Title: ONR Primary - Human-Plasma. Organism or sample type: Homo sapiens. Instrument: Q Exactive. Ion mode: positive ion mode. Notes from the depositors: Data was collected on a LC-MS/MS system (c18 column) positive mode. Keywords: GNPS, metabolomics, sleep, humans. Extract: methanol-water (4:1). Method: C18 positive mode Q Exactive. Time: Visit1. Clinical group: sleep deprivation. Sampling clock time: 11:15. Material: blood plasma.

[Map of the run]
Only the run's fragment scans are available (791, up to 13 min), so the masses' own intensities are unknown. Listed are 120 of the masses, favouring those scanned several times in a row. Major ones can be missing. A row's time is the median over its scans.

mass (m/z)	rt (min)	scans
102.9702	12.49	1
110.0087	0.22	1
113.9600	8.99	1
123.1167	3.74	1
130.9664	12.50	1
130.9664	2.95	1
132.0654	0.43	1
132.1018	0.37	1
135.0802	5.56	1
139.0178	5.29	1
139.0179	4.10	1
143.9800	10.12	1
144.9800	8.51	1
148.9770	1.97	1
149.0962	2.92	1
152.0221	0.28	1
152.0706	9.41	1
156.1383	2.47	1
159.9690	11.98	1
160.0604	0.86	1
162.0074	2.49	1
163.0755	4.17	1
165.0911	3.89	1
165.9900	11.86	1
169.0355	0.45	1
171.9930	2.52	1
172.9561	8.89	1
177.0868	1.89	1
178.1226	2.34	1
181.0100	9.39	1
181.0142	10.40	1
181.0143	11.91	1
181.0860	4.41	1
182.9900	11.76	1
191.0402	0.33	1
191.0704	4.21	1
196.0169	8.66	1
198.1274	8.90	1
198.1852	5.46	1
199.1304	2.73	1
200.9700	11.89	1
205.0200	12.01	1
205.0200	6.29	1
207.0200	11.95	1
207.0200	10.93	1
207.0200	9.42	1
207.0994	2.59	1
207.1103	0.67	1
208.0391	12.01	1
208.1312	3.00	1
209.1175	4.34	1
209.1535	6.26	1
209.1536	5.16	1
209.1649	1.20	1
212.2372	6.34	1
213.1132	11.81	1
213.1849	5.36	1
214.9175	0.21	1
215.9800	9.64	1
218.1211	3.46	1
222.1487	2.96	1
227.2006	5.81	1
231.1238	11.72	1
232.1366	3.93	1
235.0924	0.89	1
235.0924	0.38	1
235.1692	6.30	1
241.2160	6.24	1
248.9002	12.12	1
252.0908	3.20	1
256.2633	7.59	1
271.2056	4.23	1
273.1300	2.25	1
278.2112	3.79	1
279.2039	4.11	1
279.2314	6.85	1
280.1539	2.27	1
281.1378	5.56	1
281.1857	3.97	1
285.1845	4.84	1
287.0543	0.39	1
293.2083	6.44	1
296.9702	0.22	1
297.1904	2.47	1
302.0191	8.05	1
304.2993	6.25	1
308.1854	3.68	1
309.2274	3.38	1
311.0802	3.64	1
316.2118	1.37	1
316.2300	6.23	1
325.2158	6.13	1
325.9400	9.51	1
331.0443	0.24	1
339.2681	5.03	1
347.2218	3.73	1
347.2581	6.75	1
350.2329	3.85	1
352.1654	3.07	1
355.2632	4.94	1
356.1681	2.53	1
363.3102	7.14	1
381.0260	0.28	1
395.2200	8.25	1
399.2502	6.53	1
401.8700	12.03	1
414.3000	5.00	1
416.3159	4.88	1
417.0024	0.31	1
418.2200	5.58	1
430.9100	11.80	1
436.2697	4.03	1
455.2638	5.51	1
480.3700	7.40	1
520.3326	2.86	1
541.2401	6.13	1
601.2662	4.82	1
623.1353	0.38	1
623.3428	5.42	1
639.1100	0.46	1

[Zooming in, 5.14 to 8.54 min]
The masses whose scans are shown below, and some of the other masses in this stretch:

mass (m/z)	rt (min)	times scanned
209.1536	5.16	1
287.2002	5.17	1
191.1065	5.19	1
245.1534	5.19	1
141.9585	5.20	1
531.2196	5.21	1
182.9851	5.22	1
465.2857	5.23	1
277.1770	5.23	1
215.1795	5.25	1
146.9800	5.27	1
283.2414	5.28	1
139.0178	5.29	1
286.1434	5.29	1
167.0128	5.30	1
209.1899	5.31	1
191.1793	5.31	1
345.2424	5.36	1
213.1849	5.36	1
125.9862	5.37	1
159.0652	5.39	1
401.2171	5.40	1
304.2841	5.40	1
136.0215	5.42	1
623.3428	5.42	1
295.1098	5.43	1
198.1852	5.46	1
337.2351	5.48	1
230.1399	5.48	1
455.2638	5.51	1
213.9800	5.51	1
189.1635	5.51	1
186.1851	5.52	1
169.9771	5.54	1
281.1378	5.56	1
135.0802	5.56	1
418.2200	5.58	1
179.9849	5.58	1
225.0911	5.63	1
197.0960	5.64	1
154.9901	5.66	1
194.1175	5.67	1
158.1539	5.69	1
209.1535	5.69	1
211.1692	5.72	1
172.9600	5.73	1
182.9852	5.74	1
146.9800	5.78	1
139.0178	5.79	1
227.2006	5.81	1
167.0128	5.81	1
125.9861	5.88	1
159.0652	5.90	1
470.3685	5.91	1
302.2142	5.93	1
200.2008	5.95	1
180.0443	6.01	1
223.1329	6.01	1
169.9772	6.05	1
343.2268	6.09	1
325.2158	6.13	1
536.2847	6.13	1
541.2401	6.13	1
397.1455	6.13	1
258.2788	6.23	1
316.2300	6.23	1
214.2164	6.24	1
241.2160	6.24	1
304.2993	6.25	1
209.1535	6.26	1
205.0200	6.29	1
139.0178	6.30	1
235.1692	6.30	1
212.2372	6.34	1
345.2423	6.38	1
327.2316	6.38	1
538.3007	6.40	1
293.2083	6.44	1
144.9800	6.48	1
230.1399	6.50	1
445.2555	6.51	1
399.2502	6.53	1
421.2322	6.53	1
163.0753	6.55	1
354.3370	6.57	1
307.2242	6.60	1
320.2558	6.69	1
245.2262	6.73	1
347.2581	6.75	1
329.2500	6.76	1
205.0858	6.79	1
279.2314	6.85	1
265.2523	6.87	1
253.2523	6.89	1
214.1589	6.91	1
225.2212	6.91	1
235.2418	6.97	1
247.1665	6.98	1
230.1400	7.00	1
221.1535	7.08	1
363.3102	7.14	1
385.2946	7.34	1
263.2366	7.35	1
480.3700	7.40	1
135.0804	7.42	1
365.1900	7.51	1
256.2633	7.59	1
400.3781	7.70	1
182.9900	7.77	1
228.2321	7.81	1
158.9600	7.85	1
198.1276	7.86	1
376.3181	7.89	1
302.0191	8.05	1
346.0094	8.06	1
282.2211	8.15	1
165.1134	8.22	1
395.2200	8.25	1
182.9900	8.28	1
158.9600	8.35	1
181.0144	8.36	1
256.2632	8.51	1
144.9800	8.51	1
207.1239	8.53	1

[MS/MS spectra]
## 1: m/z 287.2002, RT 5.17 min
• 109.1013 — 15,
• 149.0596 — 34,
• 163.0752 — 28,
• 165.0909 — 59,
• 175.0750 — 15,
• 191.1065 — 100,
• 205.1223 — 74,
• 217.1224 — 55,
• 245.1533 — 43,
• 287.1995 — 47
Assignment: Ion formula C19H27O2+; adduct and structure open. Class: Prenol lipids.
Annotated peaks: m/z 287.1995 C19H27O2+ (precursor); m/z 245.1533 C16H21O2+ (C3H6 lost); m/z 217.1224 C14H17O2+ (C5H10 lost); m/z 205.1223 C13H17O2+ (C6H10 lost); m/z 191.1065 C12H15O2+ (C7H12 lost); m/z 175.0750 C11H11O2+; m/z 165.0909 C10H13O2+; m/z 163.0752 C10H11O2+; m/z 149.0596 C9H9O2+; m/z 109.1013 C8H13+

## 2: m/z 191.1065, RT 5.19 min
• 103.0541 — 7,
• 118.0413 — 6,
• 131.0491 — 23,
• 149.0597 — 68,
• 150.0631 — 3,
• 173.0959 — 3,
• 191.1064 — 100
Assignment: Ion formula C12H15O2+; adduct and structure open.
Annotated peaks: m/z 191.1064 C12H15O2+ (precursor); m/z 173.0959 C12H13O+ (H2O lost); m/z 149.0597 C9H9O2+ (C3H6 lost); m/z 131.0491 C9H7O+ (C3H8O lost); m/z 103.0541 C8H7+ (C4H8O2 lost)

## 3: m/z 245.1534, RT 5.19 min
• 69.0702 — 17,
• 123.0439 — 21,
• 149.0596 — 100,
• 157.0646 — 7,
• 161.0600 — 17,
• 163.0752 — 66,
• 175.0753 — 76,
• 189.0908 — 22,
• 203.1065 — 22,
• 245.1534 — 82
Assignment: Ion formula C16H21O2+; adduct and structure open.
Annotated peaks: m/z 245.1534 C16H21O2+ (precursor); m/z 203.1065 C13H15O2+ (C3H6 lost); m/z 189.0908 C12H13O2+ (C4H8 lost); m/z 175.0753 C11H11O2+ (C5H10 lost); m/z 163.0752 C10H11O2+ (C6H10 lost); m/z 161.0600 C10H9O2+ (C6H12 lost); m/z 157.0646 C11H9O+ (C5H12O lost); m/z 149.0596 C9H9O2+ (C7H12 lost); m/z 123.0439 C7H7O2+; m/z 69.0702 C5H9+

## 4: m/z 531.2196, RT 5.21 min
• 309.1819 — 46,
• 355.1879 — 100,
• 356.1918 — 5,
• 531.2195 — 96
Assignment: Likely formula C26H36O10 ([M+Na]+, ion C26H36NaO10+).
Annotated peaks: m/z 531.2195 C26H36NaO10+ (precursor); m/z 355.1879 C20H28NaO4+; m/z 309.1819 C19H26NaO2+

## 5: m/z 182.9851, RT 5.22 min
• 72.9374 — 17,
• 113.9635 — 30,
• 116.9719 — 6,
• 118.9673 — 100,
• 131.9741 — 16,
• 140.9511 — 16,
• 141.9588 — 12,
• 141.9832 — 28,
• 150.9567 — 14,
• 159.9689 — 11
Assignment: Reads as inorganic or metal-containing ion.

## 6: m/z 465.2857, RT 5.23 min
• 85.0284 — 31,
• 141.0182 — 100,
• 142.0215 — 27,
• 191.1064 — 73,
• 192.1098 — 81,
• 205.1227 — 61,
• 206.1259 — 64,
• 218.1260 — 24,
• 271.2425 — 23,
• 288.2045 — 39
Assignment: Fragments with one fitting formula: 141.0182 C6H5O4+, 85.0284 C4H5O2+.

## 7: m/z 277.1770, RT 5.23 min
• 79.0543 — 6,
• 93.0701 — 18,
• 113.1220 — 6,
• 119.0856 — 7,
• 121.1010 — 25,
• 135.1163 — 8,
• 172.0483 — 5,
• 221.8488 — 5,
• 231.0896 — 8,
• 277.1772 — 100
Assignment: Ion formula probably C15H26NaO3+. This scan alone may not settle the call.
Annotated peaks: m/z 277.1772 C15H26NaO3+ (precursor); m/z 135.1163 C10H15+; m/z 121.1010 C9H13+; m/z 119.0856 C9H11+; m/z 93.0701 C7H9+; m/z 79.0543 C6H7+

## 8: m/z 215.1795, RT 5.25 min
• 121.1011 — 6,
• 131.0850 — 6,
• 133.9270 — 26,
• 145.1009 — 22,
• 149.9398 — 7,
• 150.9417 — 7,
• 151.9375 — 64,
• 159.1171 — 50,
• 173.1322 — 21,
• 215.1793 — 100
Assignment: Ion formula C16H23+; adduct and structure open. This scan alone may not settle the call.

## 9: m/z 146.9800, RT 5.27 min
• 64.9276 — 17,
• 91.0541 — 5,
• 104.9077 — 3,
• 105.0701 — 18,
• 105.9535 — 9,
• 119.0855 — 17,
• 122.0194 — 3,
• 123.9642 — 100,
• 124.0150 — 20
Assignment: Reads as inorganic or metal-containing ion. This scan alone may not settle the call.

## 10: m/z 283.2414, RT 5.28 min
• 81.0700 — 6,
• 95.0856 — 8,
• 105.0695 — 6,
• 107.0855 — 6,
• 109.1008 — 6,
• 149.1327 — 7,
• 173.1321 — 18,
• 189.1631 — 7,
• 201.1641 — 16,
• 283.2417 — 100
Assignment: Ion formula probably C21H31+.
Annotated peaks: m/z 283.2417 C21H31+ (precursor); m/z 201.1641 C15H21+ (C6H10 lost); m/z 189.1631 C14H21+ (C7H10 lost); m/z 173.1321 C13H17+; m/z 149.1327 C11H17+; m/z 109.1008 C8H13+; m/z 107.0855 C8H11+; m/z 105.0695 C8H9+; m/z 95.0856 C7H11+; m/z 81.0700 C6H9+

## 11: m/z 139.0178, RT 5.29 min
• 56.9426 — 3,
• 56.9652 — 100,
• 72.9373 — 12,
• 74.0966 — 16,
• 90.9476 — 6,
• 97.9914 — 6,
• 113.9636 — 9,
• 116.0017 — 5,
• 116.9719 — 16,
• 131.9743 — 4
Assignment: Reads as inorganic or metal-containing ion.

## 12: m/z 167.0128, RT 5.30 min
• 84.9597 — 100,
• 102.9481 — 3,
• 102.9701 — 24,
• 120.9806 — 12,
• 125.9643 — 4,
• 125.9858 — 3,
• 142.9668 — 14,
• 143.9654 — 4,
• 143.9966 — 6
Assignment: Reads as inorganic or metal-containing ion.

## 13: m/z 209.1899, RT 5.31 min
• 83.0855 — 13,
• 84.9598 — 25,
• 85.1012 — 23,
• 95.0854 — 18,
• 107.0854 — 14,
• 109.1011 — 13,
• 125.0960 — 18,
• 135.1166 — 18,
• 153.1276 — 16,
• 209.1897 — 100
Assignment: Ion formula C14H25O+; adduct and structure open.
Annotated peaks: m/z 209.1897 C14H25O+ (precursor); m/z 153.1276 C10H17O+ (C4H8 lost); m/z 135.1166 C10H15+ (C4H10O lost); m/z 125.0960 C8H13O+ (C6H12 lost); m/z 109.1011 C8H13+; m/z 107.0854 C8H11+; m/z 95.0854 C7H11+; m/z 85.1012 C6H13+; m/z 83.0855 C6H11+

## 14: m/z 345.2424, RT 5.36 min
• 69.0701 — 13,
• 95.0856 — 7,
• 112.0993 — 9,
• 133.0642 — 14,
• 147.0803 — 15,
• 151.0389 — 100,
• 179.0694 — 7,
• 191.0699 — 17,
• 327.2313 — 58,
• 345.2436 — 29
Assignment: Tentatively anacardic acid diene, CCCC=CCC=CCCCCCCCc1cccc(O)c1C(=O)O or a related isomer (C22H32O3, [M+H]+).
Annotated peaks: m/z 345.2436 C22H33O3+ (precursor); m/z 327.2313 C22H31O2+ (H2O lost); m/z 191.0699 C11H11O3+; m/z 179.0694 C10H11O3+; m/z 151.0389 C8H7O3+; m/z 147.0803 C10H11O+; m/z 133.0642 C9H9O+; m/z 95.0856 C7H11+; m/z 69.0701 C5H9+
Candidates, with the chance of each: anacardic acid diene, CCCC=CCC=CCCCCCCCc1cccc(O)c1C(=O)O as [M+H]+ (29%); 6-((Z)-14-hydroxypentadec-8-en-1-yl)salicylic acid, CC(O)CCCCC=CCCCCCCCc1cccc(O)c1C(=O)O as [M+H-H2O]+ (5%); 2-hydroxy-6-[(E)-7-hydroxypentadec-8-enyl]benzoic acid, CCCCCCC=CC(O)CCCCCCc1cccc(O)c1C(=O)O as [M+H-H2O]+ (3%); other (63%)

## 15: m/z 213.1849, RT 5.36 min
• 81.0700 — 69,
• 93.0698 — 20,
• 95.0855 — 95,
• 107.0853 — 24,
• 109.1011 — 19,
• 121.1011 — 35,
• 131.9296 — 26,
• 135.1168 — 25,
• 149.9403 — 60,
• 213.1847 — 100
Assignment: Likely formula C13H24O2 ([M+H]+, ion C13H25O2+).
Annotated peaks: m/z 213.1847 C13H25O2+ (precursor); m/z 135.1168 C10H15+; m/z 109.1011 C8H13+; m/z 107.0853 C8H11+; m/z 95.0855 C7H11+; m/z 93.0698 C7H9+; m/z 81.0700 C6H9+

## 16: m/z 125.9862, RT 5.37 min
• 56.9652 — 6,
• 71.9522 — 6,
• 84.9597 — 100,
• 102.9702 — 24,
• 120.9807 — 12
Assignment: Reads as calcium adduct ion (CaC3H4NO2+).

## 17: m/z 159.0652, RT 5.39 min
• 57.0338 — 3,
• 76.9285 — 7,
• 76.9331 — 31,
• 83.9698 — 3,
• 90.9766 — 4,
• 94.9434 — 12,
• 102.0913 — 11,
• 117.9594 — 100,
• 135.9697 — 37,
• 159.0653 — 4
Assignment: Reads as inorganic or metal-containing ion.

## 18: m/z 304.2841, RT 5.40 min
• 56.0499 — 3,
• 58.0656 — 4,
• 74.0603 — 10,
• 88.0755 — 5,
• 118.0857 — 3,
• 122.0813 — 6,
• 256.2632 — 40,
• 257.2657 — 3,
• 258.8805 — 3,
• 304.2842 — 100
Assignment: Tentatively N,N-bis(2-hydroxyethyl)tridecan-1-amine oxide, CCCCCCCCCCCCC[N+]([O-])(CCO)CCO or a related isomer (C17H37NO3, [M+H]+). Class: Organonitrogen compounds.
Annotated peaks: m/z 304.2842 C17H38NO3+ (precursor); m/z 256.2632 C16H34NO+ (CH4O2 lost); m/z 122.0813 C4H12NO3+; m/z 118.0857 C5H12NO2+; m/z 88.0755 C4H10NO+; m/z 74.0603 C3H8NO+; m/z 58.0656 C3H8N+; m/z 56.0499 C3H6N+

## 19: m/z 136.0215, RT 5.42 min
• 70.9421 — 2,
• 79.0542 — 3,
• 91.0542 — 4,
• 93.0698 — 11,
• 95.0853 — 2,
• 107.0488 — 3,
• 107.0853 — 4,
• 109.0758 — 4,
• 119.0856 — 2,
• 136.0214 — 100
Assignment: Not annotated.

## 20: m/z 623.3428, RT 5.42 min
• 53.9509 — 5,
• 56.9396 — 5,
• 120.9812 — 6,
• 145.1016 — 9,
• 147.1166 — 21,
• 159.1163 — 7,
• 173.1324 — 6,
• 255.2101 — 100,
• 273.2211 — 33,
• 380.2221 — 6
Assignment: Likely formula C33H50O11 ([M+H]+, ion C33H51O11+). Class: Steroids and steroid derivatives.
Annotated peaks: m/z 273.2211 C19H29O+; m/z 255.2101 C19H27+; m/z 173.1324 C13H17+; m/z 159.1163 C12H15+; m/z 147.1166 C11H15+; m/z 145.1016 C11H13+

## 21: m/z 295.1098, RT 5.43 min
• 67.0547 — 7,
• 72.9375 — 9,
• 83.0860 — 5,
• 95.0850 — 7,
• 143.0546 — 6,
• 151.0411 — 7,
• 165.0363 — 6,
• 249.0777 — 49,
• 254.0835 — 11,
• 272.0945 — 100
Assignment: Reads as iron adduct ion (FeC13H23N2O2+).

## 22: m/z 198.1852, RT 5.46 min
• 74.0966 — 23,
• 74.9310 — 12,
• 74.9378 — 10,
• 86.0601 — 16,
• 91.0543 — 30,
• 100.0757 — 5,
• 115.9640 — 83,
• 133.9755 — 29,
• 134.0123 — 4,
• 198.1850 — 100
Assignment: Ion formula probably C12H24NO+. This scan alone may not settle the call.

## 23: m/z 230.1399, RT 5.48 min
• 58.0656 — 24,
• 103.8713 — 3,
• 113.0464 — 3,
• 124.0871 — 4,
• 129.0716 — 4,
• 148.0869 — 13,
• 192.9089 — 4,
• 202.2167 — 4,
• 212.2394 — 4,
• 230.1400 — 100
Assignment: Likely formula C12H15N5 ([M+H]+, ion C12H16N5+). This scan alone may not settle the call.
Annotated peaks: m/z 230.1400 C12H16N5+ (precursor); m/z 148.0869 C8H10N3+ (C4H6N2 lost); m/z 124.0871 C6H10N3+; m/z 58.0656 C3H8N+

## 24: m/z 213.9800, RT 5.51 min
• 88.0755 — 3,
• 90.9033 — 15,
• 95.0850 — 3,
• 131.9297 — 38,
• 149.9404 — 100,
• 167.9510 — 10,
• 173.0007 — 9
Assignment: Reads as inorganic or metal-containing ion.

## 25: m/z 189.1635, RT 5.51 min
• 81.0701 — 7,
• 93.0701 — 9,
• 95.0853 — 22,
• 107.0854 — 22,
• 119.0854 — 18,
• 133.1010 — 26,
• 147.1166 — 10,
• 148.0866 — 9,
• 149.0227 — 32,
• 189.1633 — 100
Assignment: Ion formula C14H21+; adduct and structure open.
Annotated peaks: m/z 189.1633 C14H21+ (precursor); m/z 147.1166 C11H15+ (C3H6 lost); m/z 133.1010 C10H13+ (C4H8 lost); m/z 119.0854 C9H11+ (C5H10 lost); m/z 107.0854 C8H11+ (C6H10 lost); m/z 95.0853 C7H11+ (C7H10 lost); m/z 93.0701 C7H9+ (C7H12 lost); m/z 81.0701 C6H9+

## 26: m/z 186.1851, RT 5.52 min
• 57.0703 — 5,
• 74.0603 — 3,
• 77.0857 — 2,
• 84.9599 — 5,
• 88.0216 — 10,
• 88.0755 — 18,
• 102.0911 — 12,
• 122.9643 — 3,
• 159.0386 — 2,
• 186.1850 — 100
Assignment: Tentatively undecanamide, CCCCCCCCCCC(N)=O or a related isomer (C11H23NO, [M+H]+).
Annotated peaks: m/z 186.1850 C11H24NO+ (precursor); m/z 102.0911 C5H12NO+ (C6H12 lost); m/z 88.0755 C4H10NO+ (C7H14 lost); m/z 74.0603 C3H8NO+; m/z 57.0703 C4H9+

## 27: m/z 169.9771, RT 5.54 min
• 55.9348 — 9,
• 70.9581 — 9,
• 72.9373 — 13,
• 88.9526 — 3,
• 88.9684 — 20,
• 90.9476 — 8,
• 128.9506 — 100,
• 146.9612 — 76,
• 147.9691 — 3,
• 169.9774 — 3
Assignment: Reads as inorganic or metal-containing ion.

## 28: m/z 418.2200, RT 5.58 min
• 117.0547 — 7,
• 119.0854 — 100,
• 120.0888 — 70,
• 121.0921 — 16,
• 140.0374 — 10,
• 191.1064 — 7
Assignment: Fragments with one fitting formula: 119.0854 C9H11+, 117.0547 C5H9O3+.

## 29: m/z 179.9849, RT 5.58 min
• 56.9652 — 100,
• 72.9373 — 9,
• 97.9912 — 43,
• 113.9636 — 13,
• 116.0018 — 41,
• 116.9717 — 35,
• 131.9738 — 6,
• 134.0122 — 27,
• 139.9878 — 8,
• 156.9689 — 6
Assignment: Reads as inorganic or metal-containing ion.

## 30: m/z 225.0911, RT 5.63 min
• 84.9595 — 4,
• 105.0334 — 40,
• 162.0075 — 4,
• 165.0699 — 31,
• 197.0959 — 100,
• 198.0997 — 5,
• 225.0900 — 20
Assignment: [M+H-H2O]+ of C15H14O3; best candidate, uncertain: methyl 2-hydroxy-2,2-diphenylacetate, COC(=O)C(O)(c1ccccc1)c1ccccc1.
Annotated peaks: m/z 225.0900 C15H13O2+ (precursor); m/z 197.0959 C14H13O+ (CO lost); m/z 165.0699 C13H9+ (C2H4O2 lost); m/z 105.0334 C7H5O+
Candidates for C15H14O3 [M+H-H2O]+, with the chance of each: methyl 2-hydroxy-2,2-diphenylacetate, COC(=O)C(O)(c1ccccc1)c1ccccc1 (68%); other (32%)

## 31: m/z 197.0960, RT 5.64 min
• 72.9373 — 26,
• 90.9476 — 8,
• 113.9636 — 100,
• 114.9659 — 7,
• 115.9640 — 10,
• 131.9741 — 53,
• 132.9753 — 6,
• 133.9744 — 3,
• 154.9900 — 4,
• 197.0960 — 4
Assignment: Ion formula C14H13O+; adduct and structure open. May be an in-source fragment. Much of the strong signal is not assigned to this ion.

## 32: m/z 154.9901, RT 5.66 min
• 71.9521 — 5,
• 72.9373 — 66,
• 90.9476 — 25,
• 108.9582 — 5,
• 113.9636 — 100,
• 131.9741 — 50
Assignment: Reads as inorganic or metal-containing ion.

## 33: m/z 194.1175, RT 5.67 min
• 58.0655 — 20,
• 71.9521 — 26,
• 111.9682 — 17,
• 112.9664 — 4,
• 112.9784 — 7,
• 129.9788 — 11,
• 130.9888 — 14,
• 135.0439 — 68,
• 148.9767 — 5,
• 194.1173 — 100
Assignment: Likely formula C11H16NO2 ([M]+, ion C11H16NO2+).
Annotated peaks: m/z 194.1173 C11H16NO2+ (precursor); m/z 135.0439 C8H7O2+ (C3H9N lost); m/z 58.0655 C3H8N+
Candidates for C11H16NO2 [M]+, with the chance of each: (4-carboxyphenyl)methyl-trimethylazanium, C[N+](C)(C)Cc1ccc(C(=O)O)cc1 (48%); (3-carboxyphenyl)methyl-trimethylazanium, C[N+](C)(C)Cc1cccc(C(=O)O)c1 (3%); other (49%)

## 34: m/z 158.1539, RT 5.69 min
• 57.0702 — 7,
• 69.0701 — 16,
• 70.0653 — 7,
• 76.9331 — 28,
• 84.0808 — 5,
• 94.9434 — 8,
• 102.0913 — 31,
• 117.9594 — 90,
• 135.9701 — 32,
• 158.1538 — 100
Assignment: Likely formula C9H19NO ([M+H]+, ion C9H20NO+).

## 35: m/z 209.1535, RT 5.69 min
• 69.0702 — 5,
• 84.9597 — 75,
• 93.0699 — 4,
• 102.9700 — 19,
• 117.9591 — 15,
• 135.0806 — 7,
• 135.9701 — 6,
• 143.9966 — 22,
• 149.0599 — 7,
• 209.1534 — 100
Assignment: Ion formula probably C13H21O2+. This scan alone may not settle the call. Much of the strong signal is not assigned to this ion.

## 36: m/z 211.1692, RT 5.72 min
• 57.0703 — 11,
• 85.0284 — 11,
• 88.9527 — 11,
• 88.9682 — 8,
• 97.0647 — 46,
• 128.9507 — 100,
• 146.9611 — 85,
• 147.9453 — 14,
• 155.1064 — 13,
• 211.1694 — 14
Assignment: Ion formula C13H23O2+; adduct and structure open. This scan alone may not settle the call. Much of the strong signal is not assigned to this ion.

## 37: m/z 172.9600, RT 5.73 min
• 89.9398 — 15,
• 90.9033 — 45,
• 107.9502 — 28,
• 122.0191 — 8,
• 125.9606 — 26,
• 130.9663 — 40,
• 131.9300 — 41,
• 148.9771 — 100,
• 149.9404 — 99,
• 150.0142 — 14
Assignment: Reads as inorganic or metal-containing ion.

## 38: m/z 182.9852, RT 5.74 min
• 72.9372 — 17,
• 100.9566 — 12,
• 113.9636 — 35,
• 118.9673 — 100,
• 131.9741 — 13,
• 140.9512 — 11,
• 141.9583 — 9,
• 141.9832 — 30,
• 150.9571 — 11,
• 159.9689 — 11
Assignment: Reads as inorganic or metal-containing ion.

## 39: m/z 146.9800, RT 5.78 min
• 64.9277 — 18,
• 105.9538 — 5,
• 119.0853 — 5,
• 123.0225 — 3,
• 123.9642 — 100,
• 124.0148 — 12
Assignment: Reads as inorganic or metal-containing ion. This scan alone may not settle the call.

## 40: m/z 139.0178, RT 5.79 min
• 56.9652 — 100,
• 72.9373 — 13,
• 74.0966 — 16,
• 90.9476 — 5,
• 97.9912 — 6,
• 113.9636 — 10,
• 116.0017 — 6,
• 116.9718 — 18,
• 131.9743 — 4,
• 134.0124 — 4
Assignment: Reads as inorganic or metal-containing ion.

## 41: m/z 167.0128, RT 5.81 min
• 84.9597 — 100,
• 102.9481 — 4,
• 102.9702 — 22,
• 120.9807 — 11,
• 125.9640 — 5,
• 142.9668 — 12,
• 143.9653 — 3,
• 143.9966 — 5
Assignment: Reads as inorganic or metal-containing ion.

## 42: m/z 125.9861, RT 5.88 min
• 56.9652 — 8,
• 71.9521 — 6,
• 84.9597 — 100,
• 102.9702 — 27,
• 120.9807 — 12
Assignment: Reads as calcium adduct ion (CaC3H4NO2+).

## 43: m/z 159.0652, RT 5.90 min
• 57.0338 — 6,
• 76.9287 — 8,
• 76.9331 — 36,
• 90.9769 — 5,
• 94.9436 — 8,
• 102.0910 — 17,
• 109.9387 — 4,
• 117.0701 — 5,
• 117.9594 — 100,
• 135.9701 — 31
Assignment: Reads as inorganic or metal-containing ion.

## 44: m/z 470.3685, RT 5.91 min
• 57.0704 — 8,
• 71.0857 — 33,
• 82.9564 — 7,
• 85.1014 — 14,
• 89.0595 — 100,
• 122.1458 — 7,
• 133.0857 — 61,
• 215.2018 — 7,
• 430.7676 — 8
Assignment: Tentatively CCCCCCCCCOCCOCCOCCOCCOCCOCCOCCO or a related isomer (C23H48O8, [M+NH4]+). Class: Organooxygen compounds.
Annotated peaks: m/z 133.0857 C6H13O3+; m/z 89.0595 C4H9O2+; m/z 85.1014 C6H13+; m/z 71.0857 C5H11+; m/z 57.0704 C4H9+
Candidates for C23H48O8 [M+NH4]+, with the chance of each: CCCCCCCCCOCCOCCOCCOCCOCCOCCOCCO (41%); CCC(C)CCCCCOCCOCCOCCOCCOCCOCCOCCO (in silico) (3%); CC(C)CCCCCCOCCOCCOCCOCCOCCOCCOCCO (in silico) (3%); other (53%)

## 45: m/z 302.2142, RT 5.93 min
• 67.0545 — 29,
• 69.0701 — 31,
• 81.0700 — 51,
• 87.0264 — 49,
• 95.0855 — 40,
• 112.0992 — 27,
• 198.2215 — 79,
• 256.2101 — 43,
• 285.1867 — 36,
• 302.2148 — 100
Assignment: Likely formula C16H31NO2S ([M+H]+, ion C16H32NO2S+). Class: Carboxylic acids and derivatives.
Annotated peaks: m/z 302.2148 C16H32NO2S+ (precursor); m/z 256.2101 C15H30NS+ (CH2O2 lost); m/z 198.2215 C13H28N+; m/z 95.0855 C7H11+; m/z 87.0264 C4H7S+; m/z 81.0700 C6H9+; m/z 69.0701 C5H9+; m/z 67.0545 C5H7+
Candidates for C16H31NO2S [M+H]+, with the chance of each: 2-dodecyl-1,3-thiazolidine-4-carboxylic acid, CCCCCCCCCCCCC1NC(C(=O)O)CS1 (44%); CCCCCCCCCCC(C)C1NC(C(=O)O)CS1 (in silico) (4%); other (52%)

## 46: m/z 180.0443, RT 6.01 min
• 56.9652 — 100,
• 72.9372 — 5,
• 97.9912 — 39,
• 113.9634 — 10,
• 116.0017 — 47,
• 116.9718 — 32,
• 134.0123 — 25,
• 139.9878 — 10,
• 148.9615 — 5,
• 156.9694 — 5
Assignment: Reads as calcium adduct ion (CaC6H10N3O+).

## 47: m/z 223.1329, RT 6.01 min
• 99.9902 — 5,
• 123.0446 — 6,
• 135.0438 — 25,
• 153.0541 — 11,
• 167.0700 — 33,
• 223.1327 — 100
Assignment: Likely formula C13H18O3 ([M+H]+, ion C13H19O3+).
Annotated peaks: m/z 223.1327 C13H19O3+ (precursor); m/z 167.0700 C9H11O3+ (C4H8 lost); m/z 153.0541 C8H9O3+ (C5H10 lost); m/z 135.0438 C8H7O2+ (C5H12O lost); m/z 123.0446 C7H7O2+
Candidates for C13H18O3 [M+H]+, with the chance of each: COCc1cc(O)c(CC=C(C)C)c(O)c1 (in silico) (6%); 2-methoxy-5-methyl-6-all-trans-polyprenylhydroquinone, COc1cc(O)c(C)c(CC=C(C)C)c1O (4%); other (90%)

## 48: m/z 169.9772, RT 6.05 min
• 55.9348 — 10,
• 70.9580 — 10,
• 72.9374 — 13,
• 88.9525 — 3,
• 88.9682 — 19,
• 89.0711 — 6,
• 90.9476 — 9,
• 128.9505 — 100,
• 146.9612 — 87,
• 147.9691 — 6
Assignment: Reads as inorganic or metal-containing ion.

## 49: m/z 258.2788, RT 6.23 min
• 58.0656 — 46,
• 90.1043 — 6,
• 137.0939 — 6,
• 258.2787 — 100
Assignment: Ion formula C16H36NO+; adduct and structure open.
Annotated peaks: m/z 258.2787 C16H36NO+ (precursor); m/z 58.0656 C3H8N+

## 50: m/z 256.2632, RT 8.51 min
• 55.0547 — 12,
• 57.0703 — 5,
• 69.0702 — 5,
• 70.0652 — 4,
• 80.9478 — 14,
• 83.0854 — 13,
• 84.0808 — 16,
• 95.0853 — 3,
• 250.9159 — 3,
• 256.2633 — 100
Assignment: Ion formula C16H34NO+; adduct and structure open.
Annotated peaks: m/z 256.2633 C16H34NO+ (precursor); m/z 95.0853 C7H11+; m/z 84.0808 C5H10N+; m/z 83.0854 C6H11+; m/z 70.0652 C4H8N+; m/z 69.0702 C5H9+; m/z 57.0703 C4H9+; m/z 55.0547 C4H7+

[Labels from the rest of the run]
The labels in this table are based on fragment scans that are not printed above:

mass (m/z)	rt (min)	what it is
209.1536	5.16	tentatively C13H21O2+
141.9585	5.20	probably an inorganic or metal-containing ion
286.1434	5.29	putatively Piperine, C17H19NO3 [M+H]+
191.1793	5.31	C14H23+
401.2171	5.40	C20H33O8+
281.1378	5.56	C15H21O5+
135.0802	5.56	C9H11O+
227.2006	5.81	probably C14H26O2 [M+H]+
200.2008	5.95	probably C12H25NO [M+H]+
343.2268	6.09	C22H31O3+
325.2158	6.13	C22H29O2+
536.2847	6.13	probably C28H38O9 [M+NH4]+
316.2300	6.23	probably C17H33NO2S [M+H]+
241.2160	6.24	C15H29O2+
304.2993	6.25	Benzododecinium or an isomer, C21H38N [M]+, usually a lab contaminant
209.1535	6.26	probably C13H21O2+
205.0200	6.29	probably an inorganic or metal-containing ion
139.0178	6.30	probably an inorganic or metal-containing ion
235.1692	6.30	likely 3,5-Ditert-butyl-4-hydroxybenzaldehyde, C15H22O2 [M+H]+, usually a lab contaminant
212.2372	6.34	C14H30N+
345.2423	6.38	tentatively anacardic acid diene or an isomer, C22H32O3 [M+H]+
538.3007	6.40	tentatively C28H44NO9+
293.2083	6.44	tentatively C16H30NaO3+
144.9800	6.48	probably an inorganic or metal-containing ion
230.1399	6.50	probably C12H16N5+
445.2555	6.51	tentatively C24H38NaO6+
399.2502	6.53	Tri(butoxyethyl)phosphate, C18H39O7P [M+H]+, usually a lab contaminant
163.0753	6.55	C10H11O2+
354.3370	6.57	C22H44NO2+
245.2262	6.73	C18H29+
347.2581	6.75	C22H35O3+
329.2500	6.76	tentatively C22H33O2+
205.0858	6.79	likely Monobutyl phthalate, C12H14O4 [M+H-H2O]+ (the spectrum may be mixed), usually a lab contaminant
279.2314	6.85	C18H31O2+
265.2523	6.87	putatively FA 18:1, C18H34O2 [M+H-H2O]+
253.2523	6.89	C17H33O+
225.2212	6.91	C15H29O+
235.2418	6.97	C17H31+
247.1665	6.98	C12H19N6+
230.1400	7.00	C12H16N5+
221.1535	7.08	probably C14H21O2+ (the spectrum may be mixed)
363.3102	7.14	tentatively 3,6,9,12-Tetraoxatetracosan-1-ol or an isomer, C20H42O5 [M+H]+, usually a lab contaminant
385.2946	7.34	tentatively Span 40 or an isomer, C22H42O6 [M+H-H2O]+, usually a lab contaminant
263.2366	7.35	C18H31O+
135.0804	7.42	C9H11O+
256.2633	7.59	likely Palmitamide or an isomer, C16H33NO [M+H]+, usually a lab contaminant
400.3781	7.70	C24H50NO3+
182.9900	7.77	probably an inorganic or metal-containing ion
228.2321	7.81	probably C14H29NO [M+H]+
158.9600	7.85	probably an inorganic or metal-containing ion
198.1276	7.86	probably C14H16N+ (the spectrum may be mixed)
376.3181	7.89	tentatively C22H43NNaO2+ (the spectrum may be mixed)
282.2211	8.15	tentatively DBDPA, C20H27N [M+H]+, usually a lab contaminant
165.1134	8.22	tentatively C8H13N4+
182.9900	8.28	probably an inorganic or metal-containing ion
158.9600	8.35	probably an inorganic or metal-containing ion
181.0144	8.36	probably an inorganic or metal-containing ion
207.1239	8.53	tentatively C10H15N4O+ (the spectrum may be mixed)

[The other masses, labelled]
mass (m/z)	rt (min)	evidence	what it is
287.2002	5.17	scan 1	C19H27O2+
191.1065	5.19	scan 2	C12H15O2+
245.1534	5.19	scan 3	C16H21O2+
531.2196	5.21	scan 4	probably C26H36O10 [M+Na]+
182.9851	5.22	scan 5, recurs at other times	probably an inorganic or metal-containing ion (perhaps background, or a peak's tail)
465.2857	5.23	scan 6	unlabelled
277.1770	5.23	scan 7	tentatively C15H26NaO3+
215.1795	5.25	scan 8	probably C16H23+
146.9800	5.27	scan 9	probably an inorganic or metal-containing ion
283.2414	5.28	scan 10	tentatively C21H31+
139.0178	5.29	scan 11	probably an inorganic or metal-containing ion
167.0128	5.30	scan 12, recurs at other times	probably an inorganic or metal-containing ion (perhaps background, or a peak's tail)
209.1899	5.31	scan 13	C14H25O+
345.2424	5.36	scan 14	tentatively anacardic acid diene or an isomer, C22H32O3 [M+H]+
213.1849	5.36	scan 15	probably C13H24O2 [M+H]+
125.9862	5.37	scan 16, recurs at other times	probably a calcium adduct ion (perhaps background, or a peak's tail)
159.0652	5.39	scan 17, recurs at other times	probably an inorganic or metal-containing ion (perhaps background, or a peak's tail)
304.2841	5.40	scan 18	tentatively N,N-bis(2-hydroxyethyl)tridecan-1-amine oxide or an isomer, C17H37NO3 [M+H]+, usually a lab contaminant
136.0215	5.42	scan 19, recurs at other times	unlabelled (perhaps background, or a peak's tail)
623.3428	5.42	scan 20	probably C33H50O11 [M+H]+
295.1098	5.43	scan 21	probably an iron adduct ion
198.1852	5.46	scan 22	tentatively C12H24NO+
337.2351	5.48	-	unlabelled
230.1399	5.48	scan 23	probably C12H15N5 [M+H]+
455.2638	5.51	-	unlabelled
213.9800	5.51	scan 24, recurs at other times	probably an inorganic or metal-containing ion (perhaps background, or a peak's tail)
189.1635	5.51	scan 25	C14H21+
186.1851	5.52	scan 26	tentatively undecanamide or an isomer, C11H23NO [M+H]+
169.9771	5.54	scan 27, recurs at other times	probably an inorganic or metal-containing ion (perhaps background, or a peak's tail)
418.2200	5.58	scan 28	unlabelled
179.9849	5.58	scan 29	probably an inorganic or metal-containing ion
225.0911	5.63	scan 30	tentatively methyl 2-hydroxy-2,2-diphenylacetate, C15H14O3 [M+H-H2O]+
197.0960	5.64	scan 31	probably C14H13O+ (the spectrum may be mixed)
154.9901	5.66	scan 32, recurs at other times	probably an inorganic or metal-containing ion (perhaps background, or a peak's tail)
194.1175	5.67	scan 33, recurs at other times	probably C11H16NO2 [M]+ (perhaps background, or a peak's tail)
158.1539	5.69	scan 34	probably C9H19NO [M+H]+
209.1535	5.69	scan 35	tentatively C13H21O2+ (the spectrum may be mixed)
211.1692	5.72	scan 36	probably C13H23O2+ (the spectrum may be mixed)
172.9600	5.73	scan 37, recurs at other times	probably an inorganic or metal-containing ion (perhaps background, or a peak's tail)
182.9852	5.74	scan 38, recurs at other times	probably an inorganic or metal-containing ion (perhaps background, or a peak's tail)
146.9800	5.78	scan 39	probably an inorganic or metal-containing ion
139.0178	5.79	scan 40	probably an inorganic or metal-containing ion
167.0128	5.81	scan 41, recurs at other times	probably an inorganic or metal-containing ion (perhaps background, or a peak's tail)
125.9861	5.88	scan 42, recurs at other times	probably a calcium adduct ion (perhaps background, or a peak's tail)
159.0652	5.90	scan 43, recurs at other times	probably an inorganic or metal-containing ion (perhaps background, or a peak's tail)
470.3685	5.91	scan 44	tentatively CCCCCCCCCOCCOCCOCCOCCOCCOCCOCCO or an isomer, C23H48O8 [M+NH4]+, usually a lab contaminant
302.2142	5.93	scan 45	probably C16H31NO2S [M+H]+
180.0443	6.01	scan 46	probably a calcium adduct ion
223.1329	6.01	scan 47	probably C13H18O3 [M+H]+
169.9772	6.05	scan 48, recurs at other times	probably an inorganic or metal-containing ion (perhaps background, or a peak's tail)
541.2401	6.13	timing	probably [M+Na]+ of the molecule that gives 536.2847 (C28H38O9)
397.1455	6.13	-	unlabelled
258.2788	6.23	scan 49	C16H36NO+
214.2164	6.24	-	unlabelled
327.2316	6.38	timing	probably [M+H-H2O]+ of the molecule that gives 345.2423 (tentatively anacardic acid diene or an isomer)
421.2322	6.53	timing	probably [M+Na]+ of the molecule that gives 399.2502 (Tri(butoxyethyl)phosphate), usually a lab contaminant
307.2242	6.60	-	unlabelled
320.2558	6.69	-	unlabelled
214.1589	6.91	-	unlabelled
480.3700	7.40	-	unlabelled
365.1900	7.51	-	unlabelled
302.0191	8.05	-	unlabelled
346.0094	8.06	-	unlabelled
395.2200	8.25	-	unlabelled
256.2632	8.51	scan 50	C16H34NO+
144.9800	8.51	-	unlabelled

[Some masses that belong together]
- At 6.13 min, 2 masses probably come from one molecule, C28H38O9: 536.2847 [M+NH4]+ and 541.2401 [M+Na]+.
- At 6.38 min, 2 masses probably come from one molecule, tentatively anacardic acid diene or an isomer (C22H32O3): 345.2423 [M+H]+ and 327.2316 [M+H-H2O]+.
- At 6.53 min, 2 masses probably come from one molecule, Tri(butoxyethyl)phosphate (C18H39O7P), usually a lab contaminant: 399.2502 [M+H]+ and 421.2322 [M+Na]+.